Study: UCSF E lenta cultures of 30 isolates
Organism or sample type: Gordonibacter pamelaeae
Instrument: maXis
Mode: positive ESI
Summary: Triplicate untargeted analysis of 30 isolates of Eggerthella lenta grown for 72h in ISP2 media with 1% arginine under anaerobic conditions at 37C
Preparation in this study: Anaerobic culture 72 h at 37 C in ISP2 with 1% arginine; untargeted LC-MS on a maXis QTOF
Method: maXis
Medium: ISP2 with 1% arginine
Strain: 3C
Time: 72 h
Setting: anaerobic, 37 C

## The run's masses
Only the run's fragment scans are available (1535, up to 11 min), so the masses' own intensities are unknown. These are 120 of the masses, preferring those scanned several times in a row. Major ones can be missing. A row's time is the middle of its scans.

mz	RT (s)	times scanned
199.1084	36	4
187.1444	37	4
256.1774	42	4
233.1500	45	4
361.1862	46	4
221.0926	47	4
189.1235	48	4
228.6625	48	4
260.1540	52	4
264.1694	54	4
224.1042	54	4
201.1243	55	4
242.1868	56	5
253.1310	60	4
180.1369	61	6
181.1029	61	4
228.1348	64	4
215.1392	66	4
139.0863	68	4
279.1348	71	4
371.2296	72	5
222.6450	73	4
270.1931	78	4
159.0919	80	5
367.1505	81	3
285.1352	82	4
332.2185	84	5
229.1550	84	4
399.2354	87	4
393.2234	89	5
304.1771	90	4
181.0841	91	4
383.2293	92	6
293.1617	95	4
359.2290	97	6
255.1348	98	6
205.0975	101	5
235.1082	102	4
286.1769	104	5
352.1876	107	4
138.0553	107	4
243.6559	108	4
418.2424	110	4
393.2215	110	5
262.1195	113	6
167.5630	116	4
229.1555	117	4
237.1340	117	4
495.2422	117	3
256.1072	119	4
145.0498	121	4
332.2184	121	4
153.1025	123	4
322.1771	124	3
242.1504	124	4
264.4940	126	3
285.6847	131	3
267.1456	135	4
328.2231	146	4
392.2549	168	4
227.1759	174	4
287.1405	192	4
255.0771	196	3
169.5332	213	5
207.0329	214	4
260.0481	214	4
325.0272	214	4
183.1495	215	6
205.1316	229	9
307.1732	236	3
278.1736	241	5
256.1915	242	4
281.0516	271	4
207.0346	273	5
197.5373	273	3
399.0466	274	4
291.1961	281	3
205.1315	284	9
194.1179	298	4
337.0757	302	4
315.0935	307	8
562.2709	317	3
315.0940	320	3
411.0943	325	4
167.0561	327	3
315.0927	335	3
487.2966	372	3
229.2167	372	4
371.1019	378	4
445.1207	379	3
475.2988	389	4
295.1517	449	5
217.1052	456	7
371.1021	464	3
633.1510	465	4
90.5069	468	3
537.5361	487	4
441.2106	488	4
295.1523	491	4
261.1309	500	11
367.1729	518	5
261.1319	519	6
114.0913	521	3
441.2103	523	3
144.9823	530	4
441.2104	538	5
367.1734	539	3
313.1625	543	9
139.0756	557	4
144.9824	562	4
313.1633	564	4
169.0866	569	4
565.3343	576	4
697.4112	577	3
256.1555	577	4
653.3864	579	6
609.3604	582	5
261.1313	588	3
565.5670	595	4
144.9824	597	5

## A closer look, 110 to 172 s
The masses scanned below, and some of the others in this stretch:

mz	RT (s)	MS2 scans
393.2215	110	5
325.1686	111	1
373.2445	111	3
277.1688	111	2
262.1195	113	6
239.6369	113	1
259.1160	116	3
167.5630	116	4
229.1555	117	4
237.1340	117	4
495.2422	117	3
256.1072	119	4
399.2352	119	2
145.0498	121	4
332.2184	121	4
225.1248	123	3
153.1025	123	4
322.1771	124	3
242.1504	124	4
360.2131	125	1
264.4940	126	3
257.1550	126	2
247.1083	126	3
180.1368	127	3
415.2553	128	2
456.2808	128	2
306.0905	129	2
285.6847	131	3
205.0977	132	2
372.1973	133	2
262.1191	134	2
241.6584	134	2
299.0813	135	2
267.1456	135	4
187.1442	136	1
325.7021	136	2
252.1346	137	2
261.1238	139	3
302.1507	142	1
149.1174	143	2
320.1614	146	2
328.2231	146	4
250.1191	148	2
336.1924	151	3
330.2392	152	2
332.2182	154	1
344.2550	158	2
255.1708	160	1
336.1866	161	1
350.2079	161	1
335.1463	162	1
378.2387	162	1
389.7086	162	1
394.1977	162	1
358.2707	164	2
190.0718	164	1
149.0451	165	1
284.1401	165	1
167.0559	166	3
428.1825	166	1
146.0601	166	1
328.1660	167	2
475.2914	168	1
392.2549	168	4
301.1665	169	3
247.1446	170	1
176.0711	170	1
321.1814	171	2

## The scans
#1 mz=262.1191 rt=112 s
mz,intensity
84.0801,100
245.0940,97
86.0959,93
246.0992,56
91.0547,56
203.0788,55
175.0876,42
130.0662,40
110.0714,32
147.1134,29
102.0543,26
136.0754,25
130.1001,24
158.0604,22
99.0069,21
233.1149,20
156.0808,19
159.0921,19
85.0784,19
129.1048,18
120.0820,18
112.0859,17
Tentative composition C13H16N3O3+. Estimated probability 0.90.
Peak formulas, by exact mass: 84.0801 C5H10N+; 86.0959 C5H12N+; 91.0547 C7H7+; 102.0543 C4H8NO2+; 110.0714 C5H8N3+; 130.0662 C9H8N+; 136.0754 C8H10NO+; 156.0808 C11H10N+; 158.0604 C10H8NO+; 159.0921 C10H11N2+; 175.0876 C10H11N2O+ (C3H5NO2 lost); 233.1149 C12H15N3O2+•; 245.0940 C13H13N2O3+ (NH3 lost); 246.0992 C13H14N2O3+•

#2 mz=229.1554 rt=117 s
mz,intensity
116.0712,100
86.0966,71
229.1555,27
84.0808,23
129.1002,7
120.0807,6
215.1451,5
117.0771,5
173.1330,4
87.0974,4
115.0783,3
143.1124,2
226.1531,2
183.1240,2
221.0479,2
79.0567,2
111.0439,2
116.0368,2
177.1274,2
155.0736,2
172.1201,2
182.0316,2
Ion C11H21N2O3+, likely [M+H]+ of C11H20N2O3; structure open. Estimated probability 0.95. Class: Carboxylic acids and derivatives.
Candidates for C11H20N2O3 [M+H]+, with the chance of each: H-Ile-Pro-OH, CCC(C)C(N)C(=O)N1CCCC1C(=O)O 0.18; Leucylproline, CC(C)CC(N)C(=O)N1CCCC1C(=O)O 0.14; something else 0.68
Peak formulas, by exact mass: 84.0808 C5H10N+; 86.0966 C5H12N+; 116.0712 C5H10NO2+; 120.0807 C8H10N+; 229.1555 C11H21N2O3+ precursor

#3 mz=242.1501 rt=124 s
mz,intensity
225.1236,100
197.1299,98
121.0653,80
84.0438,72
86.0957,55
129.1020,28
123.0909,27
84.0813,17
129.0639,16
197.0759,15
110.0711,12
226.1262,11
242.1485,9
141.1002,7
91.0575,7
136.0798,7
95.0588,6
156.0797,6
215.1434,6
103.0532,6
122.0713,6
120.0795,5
Ion C11H20N3O3+, likely [M+H]+ of C11H19N3O3; structure open. Estimated probability 0.73. Class: Carboxylic acids and derivatives.
Candidates for C11H19N3O3 [M+H]+, with the chance of each: CC(C)CC1NC(=O)C(CCC(N)=O)NC1=O 0.34; something else 0.66
Peak formulas, by exact mass: 84.0438 C4H6NO+; 84.0813 C5H10N+; 86.0957 C5H12N+; 110.0711 C5H8N3+; 121.0653 C8H9O+; 123.0909 C7H11N2+; 129.1020 C6H13N2O+; 197.1299 C10H17N2O2+ (CH3NO lost); 225.1236 C11H17N2O3+ (NH3 lost); 242.1485 C11H20N3O3+ precursor

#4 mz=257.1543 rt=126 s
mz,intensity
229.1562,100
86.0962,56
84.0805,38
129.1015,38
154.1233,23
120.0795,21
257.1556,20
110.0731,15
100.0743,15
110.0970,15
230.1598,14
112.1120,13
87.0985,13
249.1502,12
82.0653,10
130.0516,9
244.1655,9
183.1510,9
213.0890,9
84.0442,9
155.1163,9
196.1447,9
Small ions: 112.1120 C7H14N+, 110.0970 C7H12N+, 86.0962 C5H12N+, 84.0805 C5H10N+, 82.0653 C5H8N+.

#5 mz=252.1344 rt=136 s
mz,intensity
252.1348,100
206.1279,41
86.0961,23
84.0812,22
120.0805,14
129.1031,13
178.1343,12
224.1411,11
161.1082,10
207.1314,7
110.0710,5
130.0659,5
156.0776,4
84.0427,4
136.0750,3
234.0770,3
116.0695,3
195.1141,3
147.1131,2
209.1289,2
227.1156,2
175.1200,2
Ion C12H18N3O3+, likely [M+H]+ of C12H17N3O3; structure open. Estimated probability 0.74. Class: Carboxylic acids and derivatives.
Peak formulas, by exact mass: 84.0812 C5H10N+; 86.0961 C5H12N+; 110.0710 C5H8N3+; 120.0805 C8H10N+; 129.1031 C6H13N2O+; 130.0659 C9H8N+; 136.0750 C8H10NO+; 147.1131 C6H15N2O2+; 156.0776 C6H10N3O2+ (C6H8O lost); 161.1082 C10H13N2+ (C2H5NO3 lost); 178.1343 C10H16N3+ (C2H2O3 lost); 195.1141 C10H15N2O2+ (C2H3NO lost); 206.1279 C11H16N3O+ (CH2O2 lost); 209.1289 C11H17N2O2+ (HNCO lost); 224.1411 C11H18N3O2+ (CO lost); 252.1348 C12H18N3O3+ precursor

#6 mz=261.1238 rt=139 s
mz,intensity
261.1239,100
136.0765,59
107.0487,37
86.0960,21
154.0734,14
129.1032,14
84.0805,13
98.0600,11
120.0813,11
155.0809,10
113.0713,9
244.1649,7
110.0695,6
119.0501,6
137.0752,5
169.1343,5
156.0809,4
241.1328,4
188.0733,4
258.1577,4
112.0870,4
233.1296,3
[M+H]+ of C14H16N2O3: cyclo(tyrosyl-prolyl), O=C1NC(Cc2ccc(O)cc2)C(=O)N2CCCC12, or an isomer much like it. Estimated probability 0.93. Class: Carboxylic acids and derivatives.
Peak formulas, by exact mass: 84.0805 C5H10N+; 86.0960 C5H12N+; 98.0600 C5H8NO+; 107.0487 C7H7O+; 113.0713 C5H9N2O+; 119.0501 C8H7O+; 120.0813 C8H10N+; 129.1032 C6H13N2O+; 136.0765 C8H10NO+; 154.0734 C7H10N2O2+•; 155.0809 C7H11N2O2+; 156.0809 C11H10N+; 233.1296 C13H17N2O2+ (CO lost); 261.1239 C14H17N2O3+ precursor

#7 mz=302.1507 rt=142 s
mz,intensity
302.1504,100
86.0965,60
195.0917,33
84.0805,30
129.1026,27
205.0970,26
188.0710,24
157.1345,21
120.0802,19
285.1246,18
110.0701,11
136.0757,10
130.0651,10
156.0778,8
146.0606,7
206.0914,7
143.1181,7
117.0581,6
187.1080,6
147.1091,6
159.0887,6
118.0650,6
Ion C16H20N3O3+, likely [M+H]+ of C16H19N3O3; structure open. Estimated probability 0.76. Class: Carboxylic acids and derivatives.
Candidates for C16H19N3O3 [M+H]+, with the chance of each: prolyltryptophan, O=C(O)C(Cc1c[nH]c2ccccc12)NC(=O)C1CCCN1 0.47; something else 0.53
Peak formulas, by exact mass: 84.0805 C5H10N+; 86.0965 C5H12N+; 117.0581 C8H7N+•; 118.0650 C8H8N+; 120.0802 C8H10N+; 129.1026 C6H13N2O+; 130.0651 C9H8N+; 136.0757 C8H10NO+; 143.1181 C7H15N2O+; 146.0606 C9H8NO+; 156.0778 C6H10N3O2+; 187.1080 C8H15N2O3+; 188.0710 C11H10NO2+; 195.0917 C13H11N2+; 205.0970 C11H13N2O2+ (C5H7NO lost); 285.1246 C16H17N2O3+ (NH3 lost); 302.1504 C16H20N3O3+ precursor

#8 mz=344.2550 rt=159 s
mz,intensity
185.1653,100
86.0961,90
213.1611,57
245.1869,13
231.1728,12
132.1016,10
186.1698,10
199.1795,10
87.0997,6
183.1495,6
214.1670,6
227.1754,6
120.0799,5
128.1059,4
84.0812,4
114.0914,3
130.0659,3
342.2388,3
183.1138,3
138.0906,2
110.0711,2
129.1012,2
Tentatively Val-Leu-Ile, CCC(C)C(NC(=O)C(CC(C)C)NC(=O)C(N)C(C)C)C(=O)O or a related isomer (C17H33N3O4, [M+H]+). Estimated probability 0.51.
Peak formulas, by exact mass: 86.0961 C5H12N+; 132.1016 C6H14NO2+; 183.1495 C10H19N2O+; 185.1653 C10H21N2O+; 213.1611 C11H21N2O2+; 227.1754 C12H23N2O2+; 231.1728 C14H21N3+•; 245.1869 C12H25N2O3+ (C5H9NO lost)

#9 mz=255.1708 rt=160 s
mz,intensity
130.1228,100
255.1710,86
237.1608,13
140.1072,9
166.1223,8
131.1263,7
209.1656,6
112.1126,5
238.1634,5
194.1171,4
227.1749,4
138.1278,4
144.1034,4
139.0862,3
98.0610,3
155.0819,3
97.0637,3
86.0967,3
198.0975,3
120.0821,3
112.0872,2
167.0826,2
Ion C13H23N2O3+, likely [M+H]+ of C13H22N2O3; structure open. Estimated probability 0.84.
Candidates for C13H22N2O3 [M+H]+, with the chance of each: CCC(C)C1C(=O)N2CCCC2C(=O)N1CCO (in silico) 0.09; CCC1(CC)C(=O)N2CCCC2C(=O)N1CCO (in silico) 0.03; CCC(C)C(O)CN1CC(=O)N2CCCC2C1=O 0.03; something else 0.85
Peak formulas, by exact mass: 112.1126 C7H14N+; 130.1228 C7H16NO+; 140.1072 C8H14NO+; 166.1223 C10H16NO+ (C3H7NO2 lost); 194.1171 C11H16NO2+ (C2H7NO lost); 209.1656 C12H21N2O+ (CH2O2 lost); 227.1749 C12H23N2O2+ (CO lost); 237.1608 C13H21N2O2+ (H2O lost); 255.1710 C13H23N2O3+ precursor

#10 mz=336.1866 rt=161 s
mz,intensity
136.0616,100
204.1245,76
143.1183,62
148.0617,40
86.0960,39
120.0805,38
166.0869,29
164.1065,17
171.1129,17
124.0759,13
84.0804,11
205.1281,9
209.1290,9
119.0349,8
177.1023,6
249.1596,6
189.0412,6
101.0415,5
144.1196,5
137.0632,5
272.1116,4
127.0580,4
Small ions: 120.0805 C8H10N+, 86.0960 C5H12N+, 84.0804 C5H10N+.

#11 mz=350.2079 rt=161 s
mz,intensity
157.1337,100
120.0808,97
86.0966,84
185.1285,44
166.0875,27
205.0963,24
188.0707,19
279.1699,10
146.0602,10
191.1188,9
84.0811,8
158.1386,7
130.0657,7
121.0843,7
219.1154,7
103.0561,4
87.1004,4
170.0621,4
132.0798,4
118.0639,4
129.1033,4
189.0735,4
Tentatively Ala-Leu-Phe, CC(C)CC(NC(=O)C(C)N)C(=O)NC(Cc1ccccc1)C(=O)O or a related isomer (C18H27N3O4, [M+H]+). Estimated probability 0.53.
Candidates for C18H27N3O4 [M+H]+, with the chance of each: Ala-Leu-Phe, CC(C)CC(NC(=O)C(C)N)C(=O)NC(Cc1ccccc1)C(=O)O 0.40; Ala-Ile-Phe, CCC(C)C(NC(=O)C(C)N)C(=O)NC(Cc1ccccc1)C(=O)O 0.04; Ala-Phe-Leu, CC(C)CC(NC(=O)C(Cc1ccccc1)NC(=O)C(C)N)C(=O)O 0.03; something else 0.53
Peak formulas, by exact mass: 84.0811 C5H10N+; 86.0966 C5H12N+; 120.0808 C8H10N+; 130.0657 C9H8N+; 146.0602 C9H8NO+; 157.1337 C8H17N2O+; 166.0875 C9H12NO2+; 185.1285 C9H17N2O2+; 188.0707 C11H10NO2+; 191.1188 C11H15N2O+; 205.0963 C11H13N2O2+; 279.1699 C15H23N2O3+ (C3H5NO lost)

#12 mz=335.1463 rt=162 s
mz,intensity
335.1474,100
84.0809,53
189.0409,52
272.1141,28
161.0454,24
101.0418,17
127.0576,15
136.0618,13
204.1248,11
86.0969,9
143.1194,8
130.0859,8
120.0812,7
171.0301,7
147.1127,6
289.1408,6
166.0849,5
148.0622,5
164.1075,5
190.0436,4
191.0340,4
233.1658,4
[M+H]+ of C14H26N2O3S2; best candidate, uncertain: Lipoyllysine, NC(CCCCNC(=O)CCCCC1CCSS1)C(=O)O. Estimated probability 0.57. Class: Dithiolanes.
Candidates for C14H26N2O3S2 [M+H]+, with the chance of each: Lipoyllysine, NC(CCCCNC(=O)CCCCC1CCSS1)C(=O)O 0.57; something else 0.43
Peak formulas, by exact mass: 84.0809 C5H10N+; 86.0969 C5H12N+; 101.0418 C5H9S+; 120.0812 C8H10N+; 127.0576 C7H11S+; 130.0859 C6H12NO2+; 147.1127 C6H15N2O2+; 161.0454 C7H13S2+; 164.1075 C10H14NO+; 171.0301 C8H11S2+; 189.0409 C8H13OS2+; 204.1248 C12H16N2O+•; 233.1658 C14H21N2O+; 272.1141 C13H22NOS2+ (CH5NO2 lost); 289.1408 C13H25N2OS2+ (CH2O2 lost); 335.1474 C14H27N2O3S2+ precursor

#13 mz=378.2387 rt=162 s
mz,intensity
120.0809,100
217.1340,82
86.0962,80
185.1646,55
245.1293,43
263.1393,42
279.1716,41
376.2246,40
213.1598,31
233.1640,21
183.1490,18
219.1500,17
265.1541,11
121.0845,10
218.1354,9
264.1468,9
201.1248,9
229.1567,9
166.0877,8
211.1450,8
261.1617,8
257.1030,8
Tentatively Val-Leu-Phe, CC(C)CC(NC(=O)C(N)C(C)C)C(=O)NC(Cc1ccccc1)C(=O)O or a related isomer (C20H31N3O4, [M+H]+). Estimated probability 0.51.
Peak formulas, by exact mass: 86.0962 C5H12N+; 120.0809 C8H10N+; 183.1490 C10H19N2O+; 185.1646 C10H21N2O+; 201.1248 C9H17N2O3+; 211.1450 C11H19N2O2+; 213.1598 C11H21N2O2+; 217.1340 C13H17N2O+; 219.1500 C13H19N2O+; 233.1640 C14H21N2O+; 245.1293 C14H17N2O2+; 261.1617 C15H21N2O2+; 263.1393 C14H19N2O3+; 265.1541 C14H21N2O3+; 279.1716 C15H23N2O3+ (C5H9NO lost)

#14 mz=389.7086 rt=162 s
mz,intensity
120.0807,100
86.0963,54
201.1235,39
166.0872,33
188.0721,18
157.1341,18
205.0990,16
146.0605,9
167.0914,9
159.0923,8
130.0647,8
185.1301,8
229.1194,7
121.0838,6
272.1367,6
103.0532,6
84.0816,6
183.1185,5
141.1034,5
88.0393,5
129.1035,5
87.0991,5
Small ions: 157.1341 C8H17N2O+, 141.1034 C7H13N2O+, 130.0647 C9H8N+, 129.1035 C6H13N2O+, 120.0807 C8H10N+, 88.0393 C3H6NO2+, 86.0963 C5H12N+, 84.0816 C5H10N+.

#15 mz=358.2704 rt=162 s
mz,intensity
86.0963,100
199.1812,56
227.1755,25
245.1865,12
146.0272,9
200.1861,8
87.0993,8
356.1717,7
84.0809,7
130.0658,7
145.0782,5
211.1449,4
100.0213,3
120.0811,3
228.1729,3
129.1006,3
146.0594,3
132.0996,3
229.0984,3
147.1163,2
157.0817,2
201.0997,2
Ion C18H36N3O4+, likely [M+H]+ of C18H35N3O4; structure open. Estimated probability 0.94.
Candidates for C18H35N3O4 [M+H]+, with the chance of each: Leu-leu-leu, CC(C)CC(N)C(=O)NC(CC(C)C)C(=O)NC(CC(C)C)C(=O)O 0.15; Ile-Ile-Ile, CCC(C)C(N)C(=O)NC(C(=O)NC(C(=O)O)C(C)CC)C(C)CC 0.04; something else 0.81
Peak formulas, by exact mass: 84.0809 C5H10N+; 86.0963 C5H12N+; 130.0658 C9H8N+; 199.1812 C11H23N2O+; 227.1755 C12H23N2O2+; 245.1865 C12H25N2O3+

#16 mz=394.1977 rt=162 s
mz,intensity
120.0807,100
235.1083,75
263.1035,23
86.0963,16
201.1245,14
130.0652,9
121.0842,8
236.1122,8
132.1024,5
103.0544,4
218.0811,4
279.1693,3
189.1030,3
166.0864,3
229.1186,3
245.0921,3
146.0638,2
Tentatively Leu-Phe-Asp, CC(C)CC(N)C(=O)NC(Cc1ccccc1)C(=O)NC(CC(=O)O)C(=O)O or a related isomer (C19H27N3O6, [M+H]+). Estimated probability 0.51.
Peak formulas, by exact mass: 86.0963 C5H12N+; 120.0807 C8H10N+; 130.0652 C9H8N+; 132.1024 C6H14NO2+; 201.1245 C9H17N2O3+; 235.1083 C12H15N2O3+; 263.1035 C13H15N2O4+

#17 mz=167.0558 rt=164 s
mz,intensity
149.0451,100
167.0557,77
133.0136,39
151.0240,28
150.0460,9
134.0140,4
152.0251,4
Tentative composition C6H15OS2+. This ion alone may not settle the call. Estimated probability 0.90.
Peak formulas, by exact mass: 133.0136 C5H9S2+; 149.0451 C6H13S2+ (H2O lost); 151.0240 C5H11OS2+ (CH4 lost); 167.0557 C6H15OS2+ precursor

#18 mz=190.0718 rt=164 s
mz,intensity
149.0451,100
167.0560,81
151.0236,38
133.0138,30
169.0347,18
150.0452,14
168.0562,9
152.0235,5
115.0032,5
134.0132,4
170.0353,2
Reads as siloxane background ion. Estimated probability 0.95.

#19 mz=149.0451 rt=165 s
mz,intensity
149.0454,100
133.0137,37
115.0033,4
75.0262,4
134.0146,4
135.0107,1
Tentative composition C5H9O5+. A better scan would help confirm this. Estimated probability 0.84.
Peak formulas, by exact mass: 115.0033 C4H3O4+; 133.0137 C4H5O5+ (CH4 lost); 149.0454 C5H9O5+ precursor

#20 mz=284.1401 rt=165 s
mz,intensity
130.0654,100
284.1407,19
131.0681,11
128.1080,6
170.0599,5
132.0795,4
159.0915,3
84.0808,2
C16H17N3O2, seen as [M+H]+. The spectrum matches cyclo(L-Trp-L-Pro), O=C1NC(Cc2c[nH]c3ccccc23)C(=O)N2CCCC12 (MSI level 2).
Peak formulas, by exact mass: 130.0654 C9H8N+ indolylmethyl (quinolinium); 159.0915 C10H11N2+ tryptophan immonium; 170.0599 C11H8NO+; 284.1407 C16H18N3O2+ precursor

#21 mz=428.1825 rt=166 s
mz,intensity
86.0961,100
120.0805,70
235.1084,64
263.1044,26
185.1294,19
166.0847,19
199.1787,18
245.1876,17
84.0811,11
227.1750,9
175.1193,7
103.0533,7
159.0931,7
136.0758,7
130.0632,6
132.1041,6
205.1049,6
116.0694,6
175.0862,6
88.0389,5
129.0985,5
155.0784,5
Tentatively Asp-Phe-Phe, NC(CC(=O)O)C(=O)NC(Cc1ccccc1)C(=O)NC(Cc1ccccc1)C(=O)O or a related isomer (C22H25N3O6, [M+H]+). Estimated probability 0.51.
Peak formulas, by exact mass: 84.0811 C5H10N+; 86.0961 C5H12N+; 88.0389 C3H6NO2+; 120.0805 C8H10N+; 136.0758 C8H10NO+; 175.0862 C10H11N2O+; 185.1294 C9H17N2O2+; 235.1084 C12H15N2O3+; 263.1044 C13H15N2O4+

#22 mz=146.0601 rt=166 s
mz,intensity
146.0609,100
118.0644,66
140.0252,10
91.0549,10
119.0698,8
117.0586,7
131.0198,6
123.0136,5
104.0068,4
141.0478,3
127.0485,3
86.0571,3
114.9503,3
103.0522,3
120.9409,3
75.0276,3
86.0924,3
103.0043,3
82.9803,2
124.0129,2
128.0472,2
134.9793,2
Tentative composition C9H8NO+. May be an in-source fragment. Estimated probability 0.64.
Peak formulas, by exact mass: 91.0549 C7H7+ (C2HNO lost); 118.0644 C8H8N+ (CO lost); 146.0609 C9H8NO+ precursor

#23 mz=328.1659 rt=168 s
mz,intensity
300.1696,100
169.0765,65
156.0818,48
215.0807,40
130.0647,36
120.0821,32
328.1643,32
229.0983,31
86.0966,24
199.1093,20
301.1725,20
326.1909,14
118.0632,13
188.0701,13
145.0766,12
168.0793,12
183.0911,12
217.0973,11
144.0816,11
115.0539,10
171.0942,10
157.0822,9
Ion C18H22N3O3+, likely [M+H]+ of C18H21N3O3; structure open. Estimated probability 0.79.
Candidates for C18H21N3O3 [M+H]+, with the chance of each: CC(C)C1NCC2c3[nH]c4ccccc4c3CC(C(=O)O)N2C1=O (in silico) 0.12; something else 0.88
Peak formulas, by exact mass: 86.0966 C5H12N+; 115.0539 C9H7+; 130.0647 C9H8N+; 144.0816 C10H10N+; 145.0766 C9H9N2+; 156.0818 C11H10N+; 168.0793 C9H12O3+•; 169.0765 C11H9N2+; 183.0911 C12H11N2+; 188.0701 C11H10NO2+; 199.1093 C9H15N2O3+; 215.0807 C12H11N2O2+; 217.0973 C12H13N2O2+; 229.0983 C13H13N2O2+ (C5H9NO lost); 300.1696 C17H22N3O2+ (CO lost); 328.1643 C18H22N3O3+ precursor

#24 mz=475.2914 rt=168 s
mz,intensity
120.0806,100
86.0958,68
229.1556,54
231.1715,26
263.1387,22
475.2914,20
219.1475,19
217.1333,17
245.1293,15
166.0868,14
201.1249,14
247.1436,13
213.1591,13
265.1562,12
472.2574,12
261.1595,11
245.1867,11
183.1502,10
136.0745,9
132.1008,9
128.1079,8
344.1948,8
Tentative composition C25H39N4O5+. Estimated probability 0.69.
Peak formulas, by exact mass: 86.0958 C5H12N+; 120.0806 C8H10N+; 128.1079 C7H14NO+; 166.0868 C9H12NO2+; 183.1502 C10H19N2O+; 201.1249 C9H17N2O3+; 213.1591 C11H21N2O2+; 217.1333 C13H17N2O+; 229.1556 C11H21N2O3+; 231.1715 C11H23N2O3+; 245.1293 C14H17N2O2+; 245.1867 C12H25N2O3+; 247.1436 C14H19N2O2+; 261.1595 C15H21N2O2+; 263.1387 C14H19N2O3+; 265.1562 C14H21N2O3+; 475.2914 C25H39N4O5+ precursor

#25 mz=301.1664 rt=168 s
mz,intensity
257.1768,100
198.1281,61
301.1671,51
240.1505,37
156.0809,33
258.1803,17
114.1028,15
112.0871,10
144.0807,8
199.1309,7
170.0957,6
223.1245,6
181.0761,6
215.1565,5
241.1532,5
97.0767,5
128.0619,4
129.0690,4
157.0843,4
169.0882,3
Appears at about the same time as scan 20, and together they fit one molecule, C16H17N3O2, as [M+H]+ there and [M+NH4]+ here. The ion is then C16H21N4O2+.
Peak formulas, by exact mass: 97.0767 C5H9N2+; 112.0871 C5H10N3+; 114.1028 C5H12N3+; 144.0807 C10H10N+; 156.0809 C11H10N+; 170.0957 C12H12N+; 181.0761 C12H9N2+; 198.1281 C14H16N+; 223.1245 C15H15N2+ (CH6N2O2 lost); 240.1505 C15H18N3+ (CH3NO2 lost); 257.1768 C15H21N4+ (CO2 lost); 301.1671 C16H21N4O2+ precursor

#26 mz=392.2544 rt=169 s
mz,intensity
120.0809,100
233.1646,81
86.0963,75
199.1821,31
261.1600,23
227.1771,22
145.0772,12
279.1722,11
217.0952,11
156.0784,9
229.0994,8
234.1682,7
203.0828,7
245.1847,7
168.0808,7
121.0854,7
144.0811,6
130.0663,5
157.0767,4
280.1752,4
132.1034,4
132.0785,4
Ion C21H34N3O4+, likely [M+H]+ of C21H33N3O4; structure open. Estimated probability 0.96. Class: Polypeptides.
Candidates for C21H33N3O4 [M+H]+, with the chance of each: Leu-Leu-Phe, CC(C)CC(N)C(=O)NC(CC(C)C)C(=O)NC(Cc1ccccc1)C(=O)O 0.14; Ile-Leu-Phe, CCC(C)C(N)C(=O)NC(CC(C)C)C(=O)NC(Cc1ccccc1)C(=O)O 0.05; Ile-Ile-Phe, CCC(C)C(N)C(=O)NC(C(=O)NC(Cc1ccccc1)C(=O)O)C(C)CC 0.04; Leu-Ile-Phe, CCC(C)C(NC(=O)C(N)CC(C)C)C(=O)NC(Cc1ccccc1)C(=O)O 0.03; something else 0.74
Peak formulas, by exact mass: 86.0963 C5H12N+; 120.0809 C8H10N+; 130.0663 C9H8N+; 144.0811 C10H10N+; 145.0772 C9H9N2+; 157.0767 C10H9N2+; 168.0808 C12H10N+; 199.1821 C11H23N2O+; 203.0828 C11H11N2O2+; 227.1771 C12H23N2O2+; 233.1646 C14H21N2O+; 261.1600 C15H21N2O2+; 279.1722 C15H23N2O3+

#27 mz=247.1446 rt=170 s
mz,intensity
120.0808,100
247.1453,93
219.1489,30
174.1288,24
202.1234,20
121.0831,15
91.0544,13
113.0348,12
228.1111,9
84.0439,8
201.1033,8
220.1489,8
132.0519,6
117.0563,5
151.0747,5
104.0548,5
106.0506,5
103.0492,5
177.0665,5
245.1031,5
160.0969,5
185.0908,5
Ion formula C14H19N2O2+; adduct and structure open. Estimated probability 0.94. Class: Carboxylic acids and derivatives.
Peak formulas, by exact mass: 84.0439 C4H6NO+; 91.0544 C7H7+; 113.0348 C4H5N2O2+; 120.0808 C8H10N+; 151.0747 C9H11O2+ (C5H8N2 lost); 174.1288 C12H16N+ (C2H3NO2 lost); 177.0665 C9H9N2O2+ (C5H10 lost); 201.1033 C12H13N2O+ (C2H6O lost); 202.1234 C13H16NO+ (CH3NO lost); 219.1489 C13H19N2O+ (CO lost); 247.1453 C14H19N2O2+ precursor

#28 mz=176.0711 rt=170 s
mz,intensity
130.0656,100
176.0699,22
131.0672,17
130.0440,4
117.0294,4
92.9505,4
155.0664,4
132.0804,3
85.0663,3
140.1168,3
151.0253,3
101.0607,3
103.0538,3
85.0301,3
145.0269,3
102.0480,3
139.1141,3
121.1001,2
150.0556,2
Ion C10H10NO2+, likely [M+H]+ of C10H9NO2; structure open. Estimated probability 0.97.
Peak formulas, by exact mass: 130.0656 C9H8N+ (CH2O2 lost); 176.0699 C10H10NO2+ precursor

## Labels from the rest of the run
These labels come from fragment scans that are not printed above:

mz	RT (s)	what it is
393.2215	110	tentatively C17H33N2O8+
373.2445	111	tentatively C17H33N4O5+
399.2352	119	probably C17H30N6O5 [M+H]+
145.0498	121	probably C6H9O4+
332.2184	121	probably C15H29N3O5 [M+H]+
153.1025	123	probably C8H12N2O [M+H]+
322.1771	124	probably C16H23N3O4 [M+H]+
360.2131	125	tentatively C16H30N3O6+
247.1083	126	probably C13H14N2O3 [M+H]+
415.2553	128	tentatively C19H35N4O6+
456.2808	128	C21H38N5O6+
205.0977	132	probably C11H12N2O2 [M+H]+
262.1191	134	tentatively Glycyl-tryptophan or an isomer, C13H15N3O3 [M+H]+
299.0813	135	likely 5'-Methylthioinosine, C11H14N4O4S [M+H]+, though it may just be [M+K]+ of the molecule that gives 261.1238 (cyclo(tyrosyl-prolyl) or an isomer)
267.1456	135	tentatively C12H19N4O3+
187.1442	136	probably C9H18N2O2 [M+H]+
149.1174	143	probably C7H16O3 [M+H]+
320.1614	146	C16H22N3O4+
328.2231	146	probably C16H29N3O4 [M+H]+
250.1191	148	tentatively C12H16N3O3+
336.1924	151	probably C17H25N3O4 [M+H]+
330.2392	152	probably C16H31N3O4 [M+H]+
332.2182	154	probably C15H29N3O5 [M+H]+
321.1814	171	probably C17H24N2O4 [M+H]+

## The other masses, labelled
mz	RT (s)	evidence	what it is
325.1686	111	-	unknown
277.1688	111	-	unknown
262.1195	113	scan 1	tentatively C13H16N3O3+
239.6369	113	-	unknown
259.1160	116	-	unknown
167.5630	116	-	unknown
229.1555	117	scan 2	probably C11H20N2O3 [M+H]+
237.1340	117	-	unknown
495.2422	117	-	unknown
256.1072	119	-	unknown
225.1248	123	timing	probably [M+H-NH3]+ of the molecule that gives 242.1504 (C11H19N3O3)
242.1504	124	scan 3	probably C11H19N3O3 [M+H]+
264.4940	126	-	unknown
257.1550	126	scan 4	unknown
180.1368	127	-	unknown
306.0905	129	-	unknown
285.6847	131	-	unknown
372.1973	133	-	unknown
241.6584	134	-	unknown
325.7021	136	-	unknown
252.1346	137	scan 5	probably C12H17N3O3 [M+H]+
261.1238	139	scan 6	cyclo(tyrosyl-prolyl) or an isomer, C14H16N2O3 [M+H]+
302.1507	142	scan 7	probably C16H19N3O3 [M+H]+
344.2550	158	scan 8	tentatively Val-Leu-Ile or an isomer, C17H33N3O4 [M+H]+
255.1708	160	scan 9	probably C13H22N2O3 [M+H]+
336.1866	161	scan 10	unknown
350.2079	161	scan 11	tentatively Ala-Leu-Phe or an isomer, C18H27N3O4 [M+H]+
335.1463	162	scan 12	tentatively Lipoyllysine, C14H26N2O3S2 [M+H]+
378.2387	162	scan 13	tentatively Val-Leu-Phe or an isomer, C20H31N3O4 [M+H]+
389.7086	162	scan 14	unknown
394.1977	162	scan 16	tentatively Leu-Phe-Asp or an isomer, C19H27N3O6 [M+H]+
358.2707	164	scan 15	probably C18H35N3O4 [M+H]+
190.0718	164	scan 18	probably a siloxane background ion
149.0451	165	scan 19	tentatively C5H9O5+
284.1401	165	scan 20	putatively cyclo(L-Trp-L-Pro), C16H17N3O2 [M+H]+
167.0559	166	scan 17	tentatively C6H15OS2+
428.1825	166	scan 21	tentatively Asp-Phe-Phe or an isomer, C22H25N3O6 [M+H]+
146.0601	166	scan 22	tentatively C9H8NO+
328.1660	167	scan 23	probably C18H21N3O3 [M+H]+
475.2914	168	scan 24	tentatively C25H39N4O5+
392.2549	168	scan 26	probably C21H33N3O4 [M+H]+
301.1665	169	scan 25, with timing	probably [M+NH4]+ of the molecule that gives 284.1401 (putatively cyclo(L-Trp-L-Pro))
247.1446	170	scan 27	C14H19N2O2+
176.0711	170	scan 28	probably C10H9NO2 [M+H]+

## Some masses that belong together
- At 124 s, 2 masses probably come from one molecule, C11H19N3O3: 242.1504 [M+H]+ and 225.1248 [M+H-NH3]+.
- At 165 s, 2 masses probably come from one molecule, putatively cyclo(L-Trp-L-Pro) (C16H17N3O2): 284.1401 [M+H]+ and 301.1665 [M+NH4]+.